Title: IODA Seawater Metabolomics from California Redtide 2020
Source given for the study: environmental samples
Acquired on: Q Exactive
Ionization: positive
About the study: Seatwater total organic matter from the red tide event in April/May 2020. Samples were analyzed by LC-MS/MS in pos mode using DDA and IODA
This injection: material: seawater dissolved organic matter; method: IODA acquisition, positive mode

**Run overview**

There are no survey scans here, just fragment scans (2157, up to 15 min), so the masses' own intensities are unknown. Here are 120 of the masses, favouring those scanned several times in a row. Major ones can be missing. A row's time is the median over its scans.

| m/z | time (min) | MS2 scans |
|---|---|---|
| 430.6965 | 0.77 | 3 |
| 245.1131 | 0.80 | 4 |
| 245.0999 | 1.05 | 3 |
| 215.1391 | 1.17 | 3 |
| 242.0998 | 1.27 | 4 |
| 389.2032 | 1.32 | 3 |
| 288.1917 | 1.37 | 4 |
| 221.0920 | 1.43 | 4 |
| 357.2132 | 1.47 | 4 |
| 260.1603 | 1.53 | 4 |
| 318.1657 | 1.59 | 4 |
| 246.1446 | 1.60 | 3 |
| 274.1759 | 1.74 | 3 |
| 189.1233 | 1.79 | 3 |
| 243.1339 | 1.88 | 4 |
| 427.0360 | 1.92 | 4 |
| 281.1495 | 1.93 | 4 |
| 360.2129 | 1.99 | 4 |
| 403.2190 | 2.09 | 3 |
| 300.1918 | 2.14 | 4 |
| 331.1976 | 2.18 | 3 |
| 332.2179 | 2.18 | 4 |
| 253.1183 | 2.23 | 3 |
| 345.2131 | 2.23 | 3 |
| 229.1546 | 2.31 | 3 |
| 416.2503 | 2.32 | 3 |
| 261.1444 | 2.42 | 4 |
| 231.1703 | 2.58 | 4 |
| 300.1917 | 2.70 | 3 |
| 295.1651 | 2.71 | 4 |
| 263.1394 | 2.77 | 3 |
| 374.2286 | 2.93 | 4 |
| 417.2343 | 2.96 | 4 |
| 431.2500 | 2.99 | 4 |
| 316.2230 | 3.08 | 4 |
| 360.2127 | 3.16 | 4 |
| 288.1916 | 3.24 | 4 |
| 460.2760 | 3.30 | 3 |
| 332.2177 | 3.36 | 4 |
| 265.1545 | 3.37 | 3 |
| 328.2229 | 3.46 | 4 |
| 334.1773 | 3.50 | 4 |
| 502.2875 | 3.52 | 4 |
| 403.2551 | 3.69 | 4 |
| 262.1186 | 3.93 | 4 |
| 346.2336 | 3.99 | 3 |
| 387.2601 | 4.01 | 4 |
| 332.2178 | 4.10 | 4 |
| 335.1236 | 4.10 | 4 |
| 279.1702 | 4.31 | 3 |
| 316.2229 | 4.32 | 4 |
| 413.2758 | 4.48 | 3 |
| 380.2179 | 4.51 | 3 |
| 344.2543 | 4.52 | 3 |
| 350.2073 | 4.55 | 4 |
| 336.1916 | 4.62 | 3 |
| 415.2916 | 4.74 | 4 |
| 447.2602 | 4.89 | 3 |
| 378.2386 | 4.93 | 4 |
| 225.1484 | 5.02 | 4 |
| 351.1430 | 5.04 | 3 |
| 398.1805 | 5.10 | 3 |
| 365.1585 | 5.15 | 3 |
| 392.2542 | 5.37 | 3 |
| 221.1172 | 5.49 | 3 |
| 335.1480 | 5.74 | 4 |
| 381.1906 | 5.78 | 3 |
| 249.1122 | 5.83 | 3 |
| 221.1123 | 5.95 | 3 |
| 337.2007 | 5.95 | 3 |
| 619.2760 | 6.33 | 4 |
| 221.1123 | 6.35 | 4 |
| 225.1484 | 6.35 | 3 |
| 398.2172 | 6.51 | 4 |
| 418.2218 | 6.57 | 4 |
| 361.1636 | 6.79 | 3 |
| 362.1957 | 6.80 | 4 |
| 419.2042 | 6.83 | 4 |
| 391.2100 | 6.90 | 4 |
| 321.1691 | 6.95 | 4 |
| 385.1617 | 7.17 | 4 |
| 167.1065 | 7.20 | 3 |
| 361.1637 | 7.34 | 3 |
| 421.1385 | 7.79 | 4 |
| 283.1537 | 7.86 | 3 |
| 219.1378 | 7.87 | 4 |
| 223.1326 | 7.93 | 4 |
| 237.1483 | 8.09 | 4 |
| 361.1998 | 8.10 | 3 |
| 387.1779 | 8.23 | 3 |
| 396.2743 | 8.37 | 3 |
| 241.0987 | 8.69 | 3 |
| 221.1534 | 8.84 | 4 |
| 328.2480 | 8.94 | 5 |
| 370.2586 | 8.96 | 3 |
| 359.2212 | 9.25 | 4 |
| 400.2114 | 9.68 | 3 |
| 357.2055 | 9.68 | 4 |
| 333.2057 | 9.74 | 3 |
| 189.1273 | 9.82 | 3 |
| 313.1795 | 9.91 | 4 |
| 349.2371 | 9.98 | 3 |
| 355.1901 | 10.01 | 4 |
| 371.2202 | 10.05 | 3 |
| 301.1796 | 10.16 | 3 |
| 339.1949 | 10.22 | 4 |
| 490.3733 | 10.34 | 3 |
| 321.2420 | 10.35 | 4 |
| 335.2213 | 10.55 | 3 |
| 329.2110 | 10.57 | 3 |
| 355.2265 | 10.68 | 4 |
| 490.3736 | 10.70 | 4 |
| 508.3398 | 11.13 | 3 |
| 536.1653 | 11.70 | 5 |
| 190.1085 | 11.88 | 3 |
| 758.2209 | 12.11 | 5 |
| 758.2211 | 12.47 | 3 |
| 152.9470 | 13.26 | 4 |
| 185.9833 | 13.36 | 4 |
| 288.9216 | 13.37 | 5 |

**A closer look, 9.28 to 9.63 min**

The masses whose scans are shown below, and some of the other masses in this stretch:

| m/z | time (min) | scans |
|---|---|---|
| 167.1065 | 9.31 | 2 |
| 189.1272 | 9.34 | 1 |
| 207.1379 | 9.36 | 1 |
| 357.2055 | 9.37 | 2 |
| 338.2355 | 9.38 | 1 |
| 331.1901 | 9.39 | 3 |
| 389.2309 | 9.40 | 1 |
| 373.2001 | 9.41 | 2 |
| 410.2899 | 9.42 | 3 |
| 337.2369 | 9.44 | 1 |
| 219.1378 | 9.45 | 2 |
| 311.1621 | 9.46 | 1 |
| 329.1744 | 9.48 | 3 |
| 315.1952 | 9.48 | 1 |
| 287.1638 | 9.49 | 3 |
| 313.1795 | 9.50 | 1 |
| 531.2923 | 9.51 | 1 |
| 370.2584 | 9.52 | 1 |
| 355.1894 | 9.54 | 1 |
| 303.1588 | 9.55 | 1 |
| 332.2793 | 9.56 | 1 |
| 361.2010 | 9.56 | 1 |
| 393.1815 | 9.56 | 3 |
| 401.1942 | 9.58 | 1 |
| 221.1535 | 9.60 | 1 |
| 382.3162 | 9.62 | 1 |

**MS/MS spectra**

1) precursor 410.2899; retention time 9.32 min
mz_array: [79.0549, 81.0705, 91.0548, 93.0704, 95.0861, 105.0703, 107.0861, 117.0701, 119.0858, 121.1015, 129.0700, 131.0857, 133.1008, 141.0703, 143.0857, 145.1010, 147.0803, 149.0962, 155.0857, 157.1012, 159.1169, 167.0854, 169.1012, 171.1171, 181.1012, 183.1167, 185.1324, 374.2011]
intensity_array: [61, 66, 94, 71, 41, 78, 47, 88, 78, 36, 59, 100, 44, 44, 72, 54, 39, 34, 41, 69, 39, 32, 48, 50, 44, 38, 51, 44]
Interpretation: Likely formula C23H36O5 ([M+NH4]+, ion C23H40NO5+).
Peak formulas, by exact mass:
- 79.0549 = C6H7+
- 81.0705 = C6H9+
- 91.0548 = C7H7+
- 93.0704 = C7H9+
- 95.0861 = C7H11+
- 105.0703 = C8H9+
- 107.0861 = C8H11+
- 117.0701 = C9H9+
- 119.0858 = C9H11+
- 121.1015 = C9H13+
- 129.0700 = C10H9+
- 131.0857 = C10H11+
- 133.1008 = C10H13+
- 141.0703 = C11H9+
- 143.0857 = C11H11+
- 145.1010 = C11H13+
- 147.0803 = C10H11O+
- 149.0962 = C10H13O+
- 155.0857 = C12H11+
- 157.1012 = C12H13+
- 159.1169 = C12H15+
- 167.0854 = C13H11+
- 169.1012 = C13H13+
- 171.1171 = C13H15+
- 181.1012 = C14H13+
- 183.1167 = C14H15+
- 185.1324 = C14H17+

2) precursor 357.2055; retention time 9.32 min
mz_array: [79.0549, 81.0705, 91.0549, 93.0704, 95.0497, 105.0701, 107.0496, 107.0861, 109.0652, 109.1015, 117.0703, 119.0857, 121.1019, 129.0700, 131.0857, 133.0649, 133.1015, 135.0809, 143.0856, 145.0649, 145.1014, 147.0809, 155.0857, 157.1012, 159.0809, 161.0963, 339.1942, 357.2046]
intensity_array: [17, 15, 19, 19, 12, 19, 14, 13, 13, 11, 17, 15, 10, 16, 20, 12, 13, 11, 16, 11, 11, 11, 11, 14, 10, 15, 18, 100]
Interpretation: Ion formula C22H29O4+; adduct and structure open.
Peak formulas, by exact mass:
- 79.0549 = C6H7+
- 81.0705 = C6H9+
- 91.0549 = C7H7+
- 93.0704 = C7H9+
- 95.0497 = C6H7O+
- 105.0701 = C8H9+
- 107.0496 = C7H7O+
- 107.0861 = C8H11+
- 109.0652 = C7H9O+
- 109.1015 = C8H13+
- 117.0703 = C9H9+
- 119.0857 = C9H11+
- 121.1019 = C9H13+
- 129.0700 = C10H9+
- 131.0857 = C10H11+
- 133.0649 = C9H9O+
- 133.1015 = C10H13+
- 135.0809 = C9H11O+
- 143.0856 = C11H11+
- 145.0649 = C10H9O+
- 145.1014 = C11H13+
- 147.0809 = C10H11O+
- 155.0857 = C12H11+
- 157.1012 = C12H13+
- 159.0809 = C11H11O+
- 161.0963 = C11H13O+
- 357.2046 = precursor

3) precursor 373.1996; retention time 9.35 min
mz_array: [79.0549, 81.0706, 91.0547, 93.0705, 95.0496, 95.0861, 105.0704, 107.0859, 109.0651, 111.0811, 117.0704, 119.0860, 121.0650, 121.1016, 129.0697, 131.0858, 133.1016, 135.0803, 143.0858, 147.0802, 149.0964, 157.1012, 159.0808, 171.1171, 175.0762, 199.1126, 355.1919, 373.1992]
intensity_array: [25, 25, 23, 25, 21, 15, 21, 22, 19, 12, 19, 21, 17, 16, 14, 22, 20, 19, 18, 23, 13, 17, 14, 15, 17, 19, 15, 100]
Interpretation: Best ion formula, uncertain: C22H29O5+.
Peak formulas, by exact mass:
- 79.0549 = C6H7+
- 81.0706 = C6H9+
- 91.0547 = C7H7+
- 93.0705 = C7H9+
- 95.0496 = C6H7O+
- 95.0861 = C7H11+
- 105.0704 = C8H9+
- 107.0859 = C8H11+
- 109.0651 = C7H9O+
- 111.0811 = C7H11O+
- 117.0704 = C9H9+
- 119.0860 = C9H11+
- 121.0650 = C8H9O+
- 121.1016 = C9H13+
- 129.0697 = C10H9+
- 131.0858 = C10H11+
- 133.1016 = C10H13+
- 135.0803 = C9H11O+
- 143.0858 = C11H11+
- 147.0802 = C10H11O+
- 149.0964 = C10H13O+
- 157.1012 = C12H13+
- 159.0808 = C11H11O+
- 171.1171 = C13H15+
- 175.0762 = C11H11O2+
- 199.1126 = C14H15O+
- 355.1919 = C22H27O4+
- 373.1992 = precursor

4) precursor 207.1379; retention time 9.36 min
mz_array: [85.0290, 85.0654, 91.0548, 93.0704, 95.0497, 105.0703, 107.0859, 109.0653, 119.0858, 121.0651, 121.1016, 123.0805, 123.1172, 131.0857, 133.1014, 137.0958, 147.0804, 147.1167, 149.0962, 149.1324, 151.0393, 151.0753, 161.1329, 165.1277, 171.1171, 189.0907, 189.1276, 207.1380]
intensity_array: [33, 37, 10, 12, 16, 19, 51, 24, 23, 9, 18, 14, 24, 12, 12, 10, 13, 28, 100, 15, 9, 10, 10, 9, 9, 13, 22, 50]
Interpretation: Ion formula C13H19O2+; adduct and structure open.
Peak formulas, by exact mass:
- 85.0290 = C4H5O2+
- 85.0654 = C5H9O+
- 91.0548 = C7H7+
- 93.0704 = C7H9+
- 95.0497 = C6H7O+
- 105.0703 = C8H9+
- 107.0859 = C8H11+
- 109.0653 = C7H9O+
- 119.0858 = C9H11+
- 121.0651 = C8H9O+
- 121.1016 = C9H13+
- 123.0805 = C8H11O+
- 123.1172 = C9H15+
- 131.0857 = C10H11+
- 133.1014 = C10H13+
- 137.0958 = C9H13O+
- 147.0804 = C10H11O+
- 147.1167 = C11H15+
- 149.0962 = C10H13O+
- 149.1324 = C11H17+
- 151.0753 = C9H11O2+
- 161.1329 = C12H17+
- 165.1277 = C11H17O+
- 171.1171 = C13H15+
- 189.1276 = C13H17O+
- 207.1380 = precursor

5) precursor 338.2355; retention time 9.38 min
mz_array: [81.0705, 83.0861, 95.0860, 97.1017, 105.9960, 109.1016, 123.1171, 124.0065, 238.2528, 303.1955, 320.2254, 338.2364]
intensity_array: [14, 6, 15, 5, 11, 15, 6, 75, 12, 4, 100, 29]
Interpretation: Likely formula C16H35NO4S ([M+H]+, ion C16H36NO4S+).
Peak formulas, by exact mass:
- 81.0705 = C6H9+
- 83.0861 = C6H11+
- 95.0860 = C7H11+
- 97.1017 = C7H13+
- 105.9960 = C2H4NO2S+
- 109.1016 = C8H13+
- 123.1171 = C9H15+
- 124.0065 = C2H6NO3S+
- 238.2528 = C16H32N+
- 320.2254 = C16H34NO3S+
- 338.2364 = precursor
Chance of each structure for C16H35NO4S [M+H]+:
- CCCCCCCCCCCCCC(O)C(N)CS(=O)(=O)O (in silico): 0.14
- CCCCCCCCCCCCC(O)CC(N)CS(=O)(=O)O (in silico): 0.04
- not listed: 0.82

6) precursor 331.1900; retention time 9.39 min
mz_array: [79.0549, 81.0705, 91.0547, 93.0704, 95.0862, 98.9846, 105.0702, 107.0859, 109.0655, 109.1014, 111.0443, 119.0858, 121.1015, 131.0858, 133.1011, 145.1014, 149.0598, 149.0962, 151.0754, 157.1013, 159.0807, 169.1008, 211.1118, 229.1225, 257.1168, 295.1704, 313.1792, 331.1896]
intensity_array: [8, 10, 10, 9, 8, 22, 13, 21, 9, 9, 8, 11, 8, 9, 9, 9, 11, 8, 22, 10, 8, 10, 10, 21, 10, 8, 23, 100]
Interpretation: Ion formula C20H27O4+; adduct and structure open.
Peak formulas, by exact mass:
- 79.0549 = C6H7+
- 81.0705 = C6H9+
- 91.0547 = C7H7+
- 93.0704 = C7H9+
- 95.0862 = C7H11+
- 105.0702 = C8H9+
- 107.0859 = C8H11+
- 109.0655 = C7H9O+
- 109.1014 = C8H13+
- 111.0443 = C6H7O2+
- 119.0858 = C9H11+
- 121.1015 = C9H13+
- 131.0858 = C10H11+
- 133.1011 = C10H13+
- 145.1014 = C11H13+
- 149.0598 = C9H9O2+
- 149.0962 = C10H13O+
- 151.0754 = C9H11O2+
- 157.1013 = C12H13+
- 159.0807 = C11H11O+
- 169.1008 = C13H13+
- 211.1118 = C15H15O+
- 229.1225 = C15H17O2+
- 257.1168 = C16H17O3+
- 295.1704 = C20H23O2+
- 313.1792 = C20H25O3+
- 331.1896 = precursor

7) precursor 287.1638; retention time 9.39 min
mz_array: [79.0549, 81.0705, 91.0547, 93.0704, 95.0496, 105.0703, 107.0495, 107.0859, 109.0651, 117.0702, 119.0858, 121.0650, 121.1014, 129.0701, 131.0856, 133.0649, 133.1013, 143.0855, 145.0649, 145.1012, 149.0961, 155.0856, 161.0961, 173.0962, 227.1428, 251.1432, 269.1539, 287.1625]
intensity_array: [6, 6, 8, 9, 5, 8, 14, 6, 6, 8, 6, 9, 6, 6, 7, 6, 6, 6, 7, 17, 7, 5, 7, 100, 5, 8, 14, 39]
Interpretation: Ion formula C18H23O3+; adduct and structure open.
Peak formulas, by exact mass:
- 79.0549 = C6H7+
- 81.0705 = C6H9+
- 91.0547 = C7H7+
- 93.0704 = C7H9+
- 95.0496 = C6H7O+
- 105.0703 = C8H9+
- 107.0495 = C7H7O+
- 107.0859 = C8H11+
- 109.0651 = C7H9O+
- 117.0702 = C9H9+
- 119.0858 = C9H11+
- 121.0650 = C8H9O+
- 121.1014 = C9H13+
- 129.0701 = C10H9+
- 131.0856 = C10H11+
- 133.0649 = C9H9O+
- 133.1013 = C10H13+
- 143.0855 = C11H11+
- 145.0649 = C10H9O+
- 145.1012 = C11H13+
- 149.0961 = C10H13O+
- 155.0856 = C12H11+
- 161.0961 = C11H13O+
- 173.0962 = C12H13O+
- 227.1428 = C16H19O+
- 251.1432 = C18H19O+
- 269.1539 = C18H21O2+
- 287.1625 = precursor

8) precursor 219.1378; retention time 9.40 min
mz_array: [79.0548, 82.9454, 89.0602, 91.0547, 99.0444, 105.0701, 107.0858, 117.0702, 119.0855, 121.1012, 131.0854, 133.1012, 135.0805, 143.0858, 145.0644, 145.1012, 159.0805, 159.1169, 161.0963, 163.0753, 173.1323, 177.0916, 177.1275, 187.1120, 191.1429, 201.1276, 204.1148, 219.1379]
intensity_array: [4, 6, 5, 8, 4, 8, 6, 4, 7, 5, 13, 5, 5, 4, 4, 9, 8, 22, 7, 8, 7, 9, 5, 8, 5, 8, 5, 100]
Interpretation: Ion formula C14H19O2+; adduct and structure open.
Peak formulas, by exact mass:
- 79.0548 = C6H7+
- 91.0547 = C7H7+
- 99.0444 = C5H7O2+
- 105.0701 = C8H9+
- 107.0858 = C8H11+
- 117.0702 = C9H9+
- 119.0855 = C9H11+
- 121.1012 = C9H13+
- 131.0854 = C10H11+
- 133.1012 = C10H13+
- 135.0805 = C9H11O+
- 143.0858 = C11H11+
- 145.0644 = C10H9O+
- 145.1012 = C11H13+
- 159.0805 = C11H11O+
- 159.1169 = C12H15+
- 161.0963 = C11H13O+
- 163.0753 = C10H11O2+
- 173.1323 = C13H17+
- 177.0916 = C11H13O2+
- 177.1275 = C12H17O+
- 187.1120 = C13H15O+
- 191.1429 = C13H19O+
- 201.1276 = C14H17O+
- 204.1148 = C13H16O2+•
- 219.1379 = precursor

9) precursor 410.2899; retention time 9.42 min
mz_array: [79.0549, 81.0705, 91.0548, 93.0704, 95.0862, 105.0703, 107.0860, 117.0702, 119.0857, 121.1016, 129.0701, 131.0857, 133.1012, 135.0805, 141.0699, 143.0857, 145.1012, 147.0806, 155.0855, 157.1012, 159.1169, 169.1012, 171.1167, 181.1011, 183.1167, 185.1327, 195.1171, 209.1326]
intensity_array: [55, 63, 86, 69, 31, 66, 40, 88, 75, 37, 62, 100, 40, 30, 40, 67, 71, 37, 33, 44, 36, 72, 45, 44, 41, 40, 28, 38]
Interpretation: Ion formula C23H40NO5+; adduct and structure open.
Peak formulas, by exact mass:
- 79.0549 = C6H7+
- 81.0705 = C6H9+
- 91.0548 = C7H7+
- 93.0704 = C7H9+
- 95.0862 = C7H11+
- 105.0703 = C8H9+
- 107.0860 = C8H11+
- 117.0702 = C9H9+
- 119.0857 = C9H11+
- 121.1016 = C9H13+
- 129.0701 = C10H9+
- 131.0857 = C10H11+
- 133.1012 = C10H13+
- 135.0805 = C9H11O+
- 141.0699 = C11H9+
- 143.0857 = C11H11+
- 145.1012 = C11H13+
- 147.0806 = C10H11O+
- 155.0855 = C12H11+
- 157.1012 = C12H13+
- 159.1169 = C12H15+
- 169.1012 = C13H13+
- 171.1167 = C13H15+
- 181.1011 = C14H13+
- 183.1167 = C14H15+
- 185.1327 = C14H17+
- 195.1171 = C15H15+
- 209.1326 = C16H17+

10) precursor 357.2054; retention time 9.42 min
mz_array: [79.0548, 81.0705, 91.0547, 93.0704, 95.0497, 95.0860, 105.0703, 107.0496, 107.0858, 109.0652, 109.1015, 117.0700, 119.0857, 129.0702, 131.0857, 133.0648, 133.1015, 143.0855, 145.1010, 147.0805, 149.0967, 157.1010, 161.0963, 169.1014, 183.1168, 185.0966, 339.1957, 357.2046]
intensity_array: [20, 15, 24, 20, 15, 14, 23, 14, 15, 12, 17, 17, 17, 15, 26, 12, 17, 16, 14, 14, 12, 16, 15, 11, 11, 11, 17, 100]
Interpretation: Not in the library, but it fragments like Plomestane (C#CCC12CCC(=O)C=C1CCC1C3CCC(=O)C3(C)CCC12) offset by +46.0055 = +CH2O2. Likely C22H28O4, observed as [M+H]+. The scaffold is a hypothesis.
Peak formulas, by exact mass:
- 79.0548 = C6H7+
- 81.0705 = C6H9+
- 91.0547 = C7H7+
- 93.0704 = C7H9+
- 95.0497 = C6H7O+
- 95.0860 = C7H11+
- 105.0703 = C8H9+
- 107.0496 = C7H7O+
- 107.0858 = C8H11+
- 109.0652 = C7H9O+
- 117.0700 = C9H9+
- 119.0857 = C9H11+
- 129.0702 = C10H9+
- 131.0857 = C10H11+
- 133.0648 = C9H9O+
- 133.1015 = C10H13+
- 143.0855 = C11H11+
- 145.1010 = C11H13+
- 147.0805 = C10H11O+
- 149.0967 = C10H13O+
- 157.1010 = C12H13+
- 161.0963 = C11H13O+
- 169.1014 = C13H13+
- 183.1168 = C14H15+
- 339.1957 = C22H27O3+
- 357.2046 = precursor

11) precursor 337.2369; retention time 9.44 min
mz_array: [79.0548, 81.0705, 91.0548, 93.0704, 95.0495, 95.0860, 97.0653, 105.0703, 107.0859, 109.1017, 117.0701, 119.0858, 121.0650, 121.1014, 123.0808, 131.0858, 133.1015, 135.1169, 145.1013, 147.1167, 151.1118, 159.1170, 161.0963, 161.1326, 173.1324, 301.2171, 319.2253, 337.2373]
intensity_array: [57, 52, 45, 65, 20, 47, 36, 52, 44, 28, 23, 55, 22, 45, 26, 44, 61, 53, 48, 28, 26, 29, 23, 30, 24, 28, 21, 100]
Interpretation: Ion formula C20H33O4+; adduct and structure open.
Peak formulas, by exact mass:
- 79.0548 = C6H7+
- 81.0705 = C6H9+
- 91.0548 = C7H7+
- 93.0704 = C7H9+
- 95.0495 = C6H7O+
- 95.0860 = C7H11+
- 97.0653 = C6H9O+
- 105.0703 = C8H9+
- 107.0859 = C8H11+
- 109.1017 = C8H13+
- 117.0701 = C9H9+
- 119.0858 = C9H11+
- 121.0650 = C8H9O+
- 121.1014 = C9H13+
- 123.0808 = C8H11O+
- 131.0858 = C10H11+
- 133.1015 = C10H13+
- 135.1169 = C10H15+
- 145.1013 = C11H13+
- 147.1167 = C11H15+
- 151.1118 = C10H15O+
- 159.1170 = C12H15+
- 161.0963 = C11H13O+
- 161.1326 = C12H17+
- 173.1324 = C13H17+
- 301.2171 = C20H29O2+
- 337.2373 = precursor

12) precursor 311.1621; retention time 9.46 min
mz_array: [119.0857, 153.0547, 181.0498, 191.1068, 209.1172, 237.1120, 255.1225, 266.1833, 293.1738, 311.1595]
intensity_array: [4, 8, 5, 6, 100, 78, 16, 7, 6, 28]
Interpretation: Best ion formula, uncertain: C18H24NaO3+. Another ion of the same compound would help confirm this.
Peak formulas, by exact mass:
- 119.0857 = C9H11+
- 153.0547 = C8H9O3+
- 191.1068 = C12H15O2+
- 209.1172 = C12H17O3+
- 311.1595 = precursor

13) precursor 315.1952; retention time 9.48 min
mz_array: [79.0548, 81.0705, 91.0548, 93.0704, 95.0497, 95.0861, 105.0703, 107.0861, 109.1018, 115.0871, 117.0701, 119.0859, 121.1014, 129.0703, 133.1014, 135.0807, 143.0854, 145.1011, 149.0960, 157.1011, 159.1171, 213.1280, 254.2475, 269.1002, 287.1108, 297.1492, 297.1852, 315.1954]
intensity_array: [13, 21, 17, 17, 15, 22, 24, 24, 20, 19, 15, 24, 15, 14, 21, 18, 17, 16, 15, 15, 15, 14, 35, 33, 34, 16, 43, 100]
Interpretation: Ion formula C20H27O3+; adduct and structure open.
Peak formulas, by exact mass:
- 79.0548 = C6H7+
- 81.0705 = C6H9+
- 91.0548 = C7H7+
- 93.0704 = C7H9+
- 95.0497 = C6H7O+
- 95.0861 = C7H11+
- 105.0703 = C8H9+
- 107.0861 = C8H11+
- 109.1018 = C8H13+
- 117.0701 = C9H9+
- 119.0859 = C9H11+
- 121.1014 = C9H13+
- 129.0703 = C10H9+
- 133.1014 = C10H13+
- 135.0807 = C9H11O+
- 143.0854 = C11H11+
- 145.1011 = C11H13+
- 149.0960 = C10H13O+
- 157.1011 = C12H13+
- 159.1171 = C12H15+
- 213.1280 = C15H17O+
- 297.1852 = C20H25O2+
- 315.1954 = precursor

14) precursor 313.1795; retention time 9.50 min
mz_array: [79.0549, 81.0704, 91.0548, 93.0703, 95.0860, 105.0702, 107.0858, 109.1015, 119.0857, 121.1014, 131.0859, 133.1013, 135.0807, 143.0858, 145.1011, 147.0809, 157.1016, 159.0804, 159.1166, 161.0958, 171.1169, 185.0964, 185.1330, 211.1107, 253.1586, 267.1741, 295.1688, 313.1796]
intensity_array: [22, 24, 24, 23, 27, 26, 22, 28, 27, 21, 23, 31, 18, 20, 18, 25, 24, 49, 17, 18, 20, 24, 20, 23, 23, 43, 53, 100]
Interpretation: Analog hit: 7-hydroxy-1,4a-dimethyl-9-oxo-7-propan-2-yl-2,3,4,4b,5,6,10,10a-octahydrophenanthrene-1-carboxylic acid | CC(C)C1(O)C=C2C(=O)CC3C(C)(C(=O)O)CCCC3(C)C2CC1 | [M+H-H2O]+ | delta -4.0313 | -H4. That gives C20H25O3+. The formula is firmer than the structure.
Peak formulas, by exact mass:
- 79.0549 = C6H7+
- 81.0704 = C6H9+
- 91.0548 = C7H7+
- 93.0703 = C7H9+
- 95.0860 = C7H11+
- 105.0702 = C8H9+
- 107.0858 = C8H11+
- 109.1015 = C8H13+
- 119.0857 = C9H11+
- 121.1014 = C9H13+
- 131.0859 = C10H11+
- 133.1013 = C10H13+
- 143.0858 = C11H11+
- 145.1011 = C11H13+
- 147.0809 = C10H11O+
- 157.1016 = C12H13+
- 159.0804 = C11H11O+
- 159.1166 = C12H15+
- 161.0958 = C11H13O+
- 171.1169 = C13H15+
- 185.0964 = C13H13O+
- 185.1330 = C14H17+
- 267.1741 = C19H23O+
- 295.1688 = C20H23O2+
- 313.1796 = precursor

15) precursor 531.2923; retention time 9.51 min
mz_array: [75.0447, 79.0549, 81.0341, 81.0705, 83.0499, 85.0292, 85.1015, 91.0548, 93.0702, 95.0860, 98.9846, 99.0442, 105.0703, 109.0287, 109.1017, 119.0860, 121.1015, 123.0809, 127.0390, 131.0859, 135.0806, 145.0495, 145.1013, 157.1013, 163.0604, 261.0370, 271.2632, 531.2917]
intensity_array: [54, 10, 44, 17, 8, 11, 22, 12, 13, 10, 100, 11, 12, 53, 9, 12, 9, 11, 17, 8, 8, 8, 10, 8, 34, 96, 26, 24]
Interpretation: Tentatively the lipid LPI O-14:0 (C23H47O11P, [M+H]+).
Peak formulas, by exact mass:
- 75.0447 = C3H7O2+
- 79.0549 = C6H7+
- 81.0341 = C5H5O+
- 81.0705 = C6H9+
- 83.0499 = C5H7O+
- 85.0292 = C4H5O2+
- 85.1015 = C6H13+
- 91.0548 = C7H7+
- 93.0702 = C7H9+
- 95.0860 = C7H11+
- 98.9846 = H4O4P+
- 99.0442 = C5H7O2+
- 105.0703 = C8H9+
- 109.0287 = C6H5O2+
- 109.1017 = C8H13+
- 119.0860 = C9H11+
- 121.1015 = C9H13+
- 123.0809 = C8H11O+
- 127.0390 = C6H7O3+
- 131.0859 = C10H11+
- 135.0806 = C9H11O+
- 145.0495 = C6H9O4+
- 145.1013 = C11H13+
- 157.1013 = C12H13+
- 163.0604 = C6H11O5+
- 261.0370 = C6H14O9P+
- 271.2632 = C17H35O2+
- 531.2917 = precursor

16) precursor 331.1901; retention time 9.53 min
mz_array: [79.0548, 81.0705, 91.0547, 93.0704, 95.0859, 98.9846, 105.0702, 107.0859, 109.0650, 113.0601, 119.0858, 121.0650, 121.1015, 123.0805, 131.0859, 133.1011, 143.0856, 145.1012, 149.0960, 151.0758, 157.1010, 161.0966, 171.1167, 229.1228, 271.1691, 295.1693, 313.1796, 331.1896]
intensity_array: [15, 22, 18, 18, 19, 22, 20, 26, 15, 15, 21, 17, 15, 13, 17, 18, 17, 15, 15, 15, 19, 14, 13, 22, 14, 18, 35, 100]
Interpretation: Ion formula C20H27O4+; adduct and structure open.
Peak formulas, by exact mass:
- 79.0548 = C6H7+
- 81.0705 = C6H9+
- 91.0547 = C7H7+
- 93.0704 = C7H9+
- 95.0859 = C7H11+
- 105.0702 = C8H9+
- 107.0859 = C8H11+
- 109.0650 = C7H9O+
- 113.0601 = C6H9O2+
- 119.0858 = C9H11+
- 121.0650 = C8H9O+
- 121.1015 = C9H13+
- 123.0805 = C8H11O+
- 131.0859 = C10H11+
- 133.1011 = C10H13+
- 143.0856 = C11H11+
- 145.1012 = C11H13+
- 149.0960 = C10H13O+
- 151.0758 = C9H11O2+
- 157.1010 = C12H13+
- 161.0966 = C11H13O+
- 171.1167 = C13H15+
- 229.1228 = C15H17O2+
- 271.1691 = C18H23O2+
- 295.1693 = C20H23O2+
- 313.1796 = C20H25O3+
- 331.1896 = precursor

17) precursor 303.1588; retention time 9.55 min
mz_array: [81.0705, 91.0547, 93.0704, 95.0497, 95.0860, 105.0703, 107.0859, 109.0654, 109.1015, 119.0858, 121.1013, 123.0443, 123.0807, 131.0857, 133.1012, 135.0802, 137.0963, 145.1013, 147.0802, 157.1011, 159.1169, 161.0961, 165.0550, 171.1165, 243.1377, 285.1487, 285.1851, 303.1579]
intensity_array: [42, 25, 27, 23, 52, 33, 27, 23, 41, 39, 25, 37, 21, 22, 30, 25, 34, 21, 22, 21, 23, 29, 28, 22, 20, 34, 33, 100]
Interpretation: Ion formula C18H23O4+; adduct and structure open.
Peak formulas, by exact mass:
- 81.0705 = C6H9+
- 91.0547 = C7H7+
- 93.0704 = C7H9+
- 95.0497 = C6H7O+
- 95.0860 = C7H11+
- 105.0703 = C8H9+
- 107.0859 = C8H11+
- 109.0654 = C7H9O+
- 109.1015 = C8H13+
- 119.0858 = C9H11+
- 121.1013 = C9H13+
- 123.0443 = C7H7O2+
- 123.0807 = C8H11O+
- 131.0857 = C10H11+
- 133.1012 = C10H13+
- 135.0802 = C9H11O+
- 137.0963 = C9H13O+
- 145.1013 = C11H13+
- 147.0802 = C10H11O+
- 157.1011 = C12H13+
- 159.1169 = C12H15+
- 161.0961 = C11H13O+
- 165.0550 = C9H9O3+
- 171.1165 = C13H15+
- 243.1377 = C16H19O2+
- 285.1487 = C18H21O3+
- 303.1579 = precursor

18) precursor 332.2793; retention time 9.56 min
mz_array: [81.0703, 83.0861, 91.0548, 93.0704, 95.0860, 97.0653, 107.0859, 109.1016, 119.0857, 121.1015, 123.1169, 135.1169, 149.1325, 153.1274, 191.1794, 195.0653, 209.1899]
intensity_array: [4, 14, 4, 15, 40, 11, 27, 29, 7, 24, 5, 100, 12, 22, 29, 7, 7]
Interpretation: Likely formula C18H34O4 ([M+NH4]+, ion C18H38NO4+).
Peak formulas, by exact mass:
- 81.0703 = C6H9+
- 83.0861 = C6H11+
- 91.0548 = C7H7+
- 93.0704 = C7H9+
- 95.0860 = C7H11+
- 97.0653 = C6H9O+
- 107.0859 = C8H11+
- 109.1016 = C8H13+
- 119.0857 = C9H11+
- 121.1015 = C9H13+
- 123.1169 = C9H15+
- 135.1169 = C10H15+
- 149.1325 = C11H17+
- 153.1274 = C10H17O+
Chance of each structure for C18H34O4 [M+NH4]+:
- CC(C)CC(C)(C#CC(C)(CC(C)C)OCCO)OCCO: 0.29
- not listed: 0.71

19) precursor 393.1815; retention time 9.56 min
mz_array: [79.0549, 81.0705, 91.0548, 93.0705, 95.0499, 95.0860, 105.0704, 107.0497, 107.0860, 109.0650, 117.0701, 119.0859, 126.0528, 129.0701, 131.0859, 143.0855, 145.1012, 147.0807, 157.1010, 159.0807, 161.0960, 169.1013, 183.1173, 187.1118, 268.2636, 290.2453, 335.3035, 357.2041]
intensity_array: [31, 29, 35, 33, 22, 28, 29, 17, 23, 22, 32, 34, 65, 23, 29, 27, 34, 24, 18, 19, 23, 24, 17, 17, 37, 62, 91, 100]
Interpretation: Small ions: 169.1013 C13H13+, 157.1010 C12H13+, 145.1012 C11H13+, 143.0855 C11H11+, 131.0859 C10H11+, 129.0701 C10H9+, 119.0859 C9H11+, 117.0701 C9H9+, 109.0650 C7H9O+, 107.0860 C8H11+, 107.0497 C7H7O+, 105.0704 C8H9+, 95.0860 C7H11+, 93.0705 C7H9+, 91.0548 C7H7+, 81.0705 C6H9+, 79.0549 C6H7+. Often a marker: 91.0548 (benzyl or tropylium); isomers are possible. No formula scored well. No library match.

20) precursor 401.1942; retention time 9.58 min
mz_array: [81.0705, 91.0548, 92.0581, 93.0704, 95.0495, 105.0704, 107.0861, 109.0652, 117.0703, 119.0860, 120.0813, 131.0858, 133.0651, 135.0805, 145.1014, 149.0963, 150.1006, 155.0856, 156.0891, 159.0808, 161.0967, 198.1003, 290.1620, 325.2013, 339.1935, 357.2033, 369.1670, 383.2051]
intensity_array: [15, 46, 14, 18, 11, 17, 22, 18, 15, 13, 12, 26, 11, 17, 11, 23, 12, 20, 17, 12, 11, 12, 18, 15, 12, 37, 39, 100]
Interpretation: Small ions: 155.0856 C12H11+, 149.0963 C10H13O+, 145.1014 C11H13+, 135.0805 C9H11O+, 131.0858 C10H11+, 120.0813 C8H10N+, 119.0860 C9H11+, 117.0703 C9H9+, 109.0652 C7H9O+, 107.0861 C8H11+, 105.0704 C8H9+, 95.0495 C6H7O+, 93.0704 C7H9+, 91.0548 C7H7+, 81.0705 C6H9+. Often a marker: 91.0548 (benzyl or tropylium); isomers are possible. No formula scored well. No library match.

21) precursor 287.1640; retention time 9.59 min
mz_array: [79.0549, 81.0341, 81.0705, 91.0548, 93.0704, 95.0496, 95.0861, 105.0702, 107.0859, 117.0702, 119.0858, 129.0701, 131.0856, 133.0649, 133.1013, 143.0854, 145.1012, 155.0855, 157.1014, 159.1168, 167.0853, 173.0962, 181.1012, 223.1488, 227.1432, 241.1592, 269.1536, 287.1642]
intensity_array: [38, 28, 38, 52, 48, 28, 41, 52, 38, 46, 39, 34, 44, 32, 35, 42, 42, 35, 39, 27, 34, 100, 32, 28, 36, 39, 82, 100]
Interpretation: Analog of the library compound (CCCCC=CC=CC1=C(C=CCCCCC(=O)O)CCC1=O); mass difference -30.0470, -C2H6. Formula C18H22O3, [M+H]+. The link is tentative.
Peak formulas, by exact mass:
- 79.0549 = C6H7+
- 81.0705 = C6H9+
- 91.0548 = C7H7+
- 93.0704 = C7H9+
- 95.0496 = C6H7O+
- 95.0861 = C7H11+
- 105.0702 = C8H9+
- 117.0702 = C9H9+
- 119.0858 = C9H11+
- 129.0701 = C10H9+
- 131.0856 = C10H11+
- 133.0649 = C9H9O+
- 143.0854 = C11H11+
- 145.1012 = C11H13+
- 155.0855 = C12H11+
- 157.1014 = C12H13+
- 173.0962 = C12H13O+
- 223.1488 = C17H19+
- 241.1592 = C17H21O+
- 269.1536 = C18H21O2+
- 287.1642 = precursor

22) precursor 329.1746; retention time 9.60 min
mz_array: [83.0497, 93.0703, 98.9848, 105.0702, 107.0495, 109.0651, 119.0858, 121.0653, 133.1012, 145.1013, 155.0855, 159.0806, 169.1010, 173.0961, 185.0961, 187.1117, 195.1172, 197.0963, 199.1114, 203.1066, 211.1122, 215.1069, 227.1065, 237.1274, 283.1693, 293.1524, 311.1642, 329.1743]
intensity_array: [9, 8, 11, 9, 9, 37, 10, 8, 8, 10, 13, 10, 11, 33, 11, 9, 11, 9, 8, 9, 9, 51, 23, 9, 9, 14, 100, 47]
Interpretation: Ion formula C20H25O4+; adduct and structure open.
Peak formulas, by exact mass:
- 83.0497 = C5H7O+
- 93.0703 = C7H9+
- 105.0702 = C8H9+
- 107.0495 = C7H7O+
- 109.0651 = C7H9O+
- 119.0858 = C9H11+
- 121.0653 = C8H9O+
- 133.1012 = C10H13+
- 145.1013 = C11H13+
- 155.0855 = C12H11+
- 159.0806 = C11H11O+
- 169.1010 = C13H13+
- 173.0961 = C12H13O+
- 185.0961 = C13H13O+
- 187.1117 = C13H15O+
- 195.1172 = C15H15+
- 197.0963 = C14H13O+
- 199.1114 = C14H15O+
- 203.1066 = C13H15O2+
- 211.1122 = C15H15O+
- 215.1069 = C14H15O2+
- 227.1065 = C15H15O2+
- 237.1274 = C17H17O+
- 283.1693 = C19H23O2+
- 311.1642 = C20H23O3+
- 329.1743 = precursor

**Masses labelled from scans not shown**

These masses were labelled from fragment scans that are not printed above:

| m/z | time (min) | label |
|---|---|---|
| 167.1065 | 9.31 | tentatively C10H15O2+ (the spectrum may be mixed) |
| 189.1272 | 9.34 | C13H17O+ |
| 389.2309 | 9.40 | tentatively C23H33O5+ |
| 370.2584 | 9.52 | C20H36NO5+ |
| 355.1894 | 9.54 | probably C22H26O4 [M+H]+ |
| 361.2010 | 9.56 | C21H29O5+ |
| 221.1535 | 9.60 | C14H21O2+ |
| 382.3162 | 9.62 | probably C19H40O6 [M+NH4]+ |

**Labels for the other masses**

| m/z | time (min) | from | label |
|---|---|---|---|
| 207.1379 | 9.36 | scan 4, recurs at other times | C13H19O2+ (perhaps background, or a peak's tail) |
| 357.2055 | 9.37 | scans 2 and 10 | probably C22H28O4 [M+H]+ |
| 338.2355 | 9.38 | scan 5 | probably C16H35NO4S [M+H]+ |
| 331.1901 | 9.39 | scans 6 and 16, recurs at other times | C20H27O4+ (perhaps background, or a peak's tail) |
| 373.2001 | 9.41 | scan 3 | tentatively C22H29O5+ |
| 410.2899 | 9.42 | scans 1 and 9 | probably C23H36O5 [M+NH4]+ |
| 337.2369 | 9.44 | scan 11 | C20H33O4+ |
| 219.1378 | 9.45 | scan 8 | C14H19O2+ |
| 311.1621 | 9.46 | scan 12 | tentatively C18H24NaO3+ |
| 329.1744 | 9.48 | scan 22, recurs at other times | C20H25O4+ (perhaps background, or a peak's tail) |
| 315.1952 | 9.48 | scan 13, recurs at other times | C20H27O3+ (perhaps background, or a peak's tail) |
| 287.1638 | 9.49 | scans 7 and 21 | probably C18H22O3 [M+H]+ |
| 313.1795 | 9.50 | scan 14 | C20H25O3+ |
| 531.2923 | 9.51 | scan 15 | tentatively LPI O-14:0, C23H47O11P [M+H]+ |
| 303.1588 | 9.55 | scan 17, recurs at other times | C18H23O4+ (perhaps background, or a peak's tail) |
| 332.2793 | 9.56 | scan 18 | probably C18H34O4 [M+NH4]+ |
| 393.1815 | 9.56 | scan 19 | unassigned |
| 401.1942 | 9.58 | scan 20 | unassigned |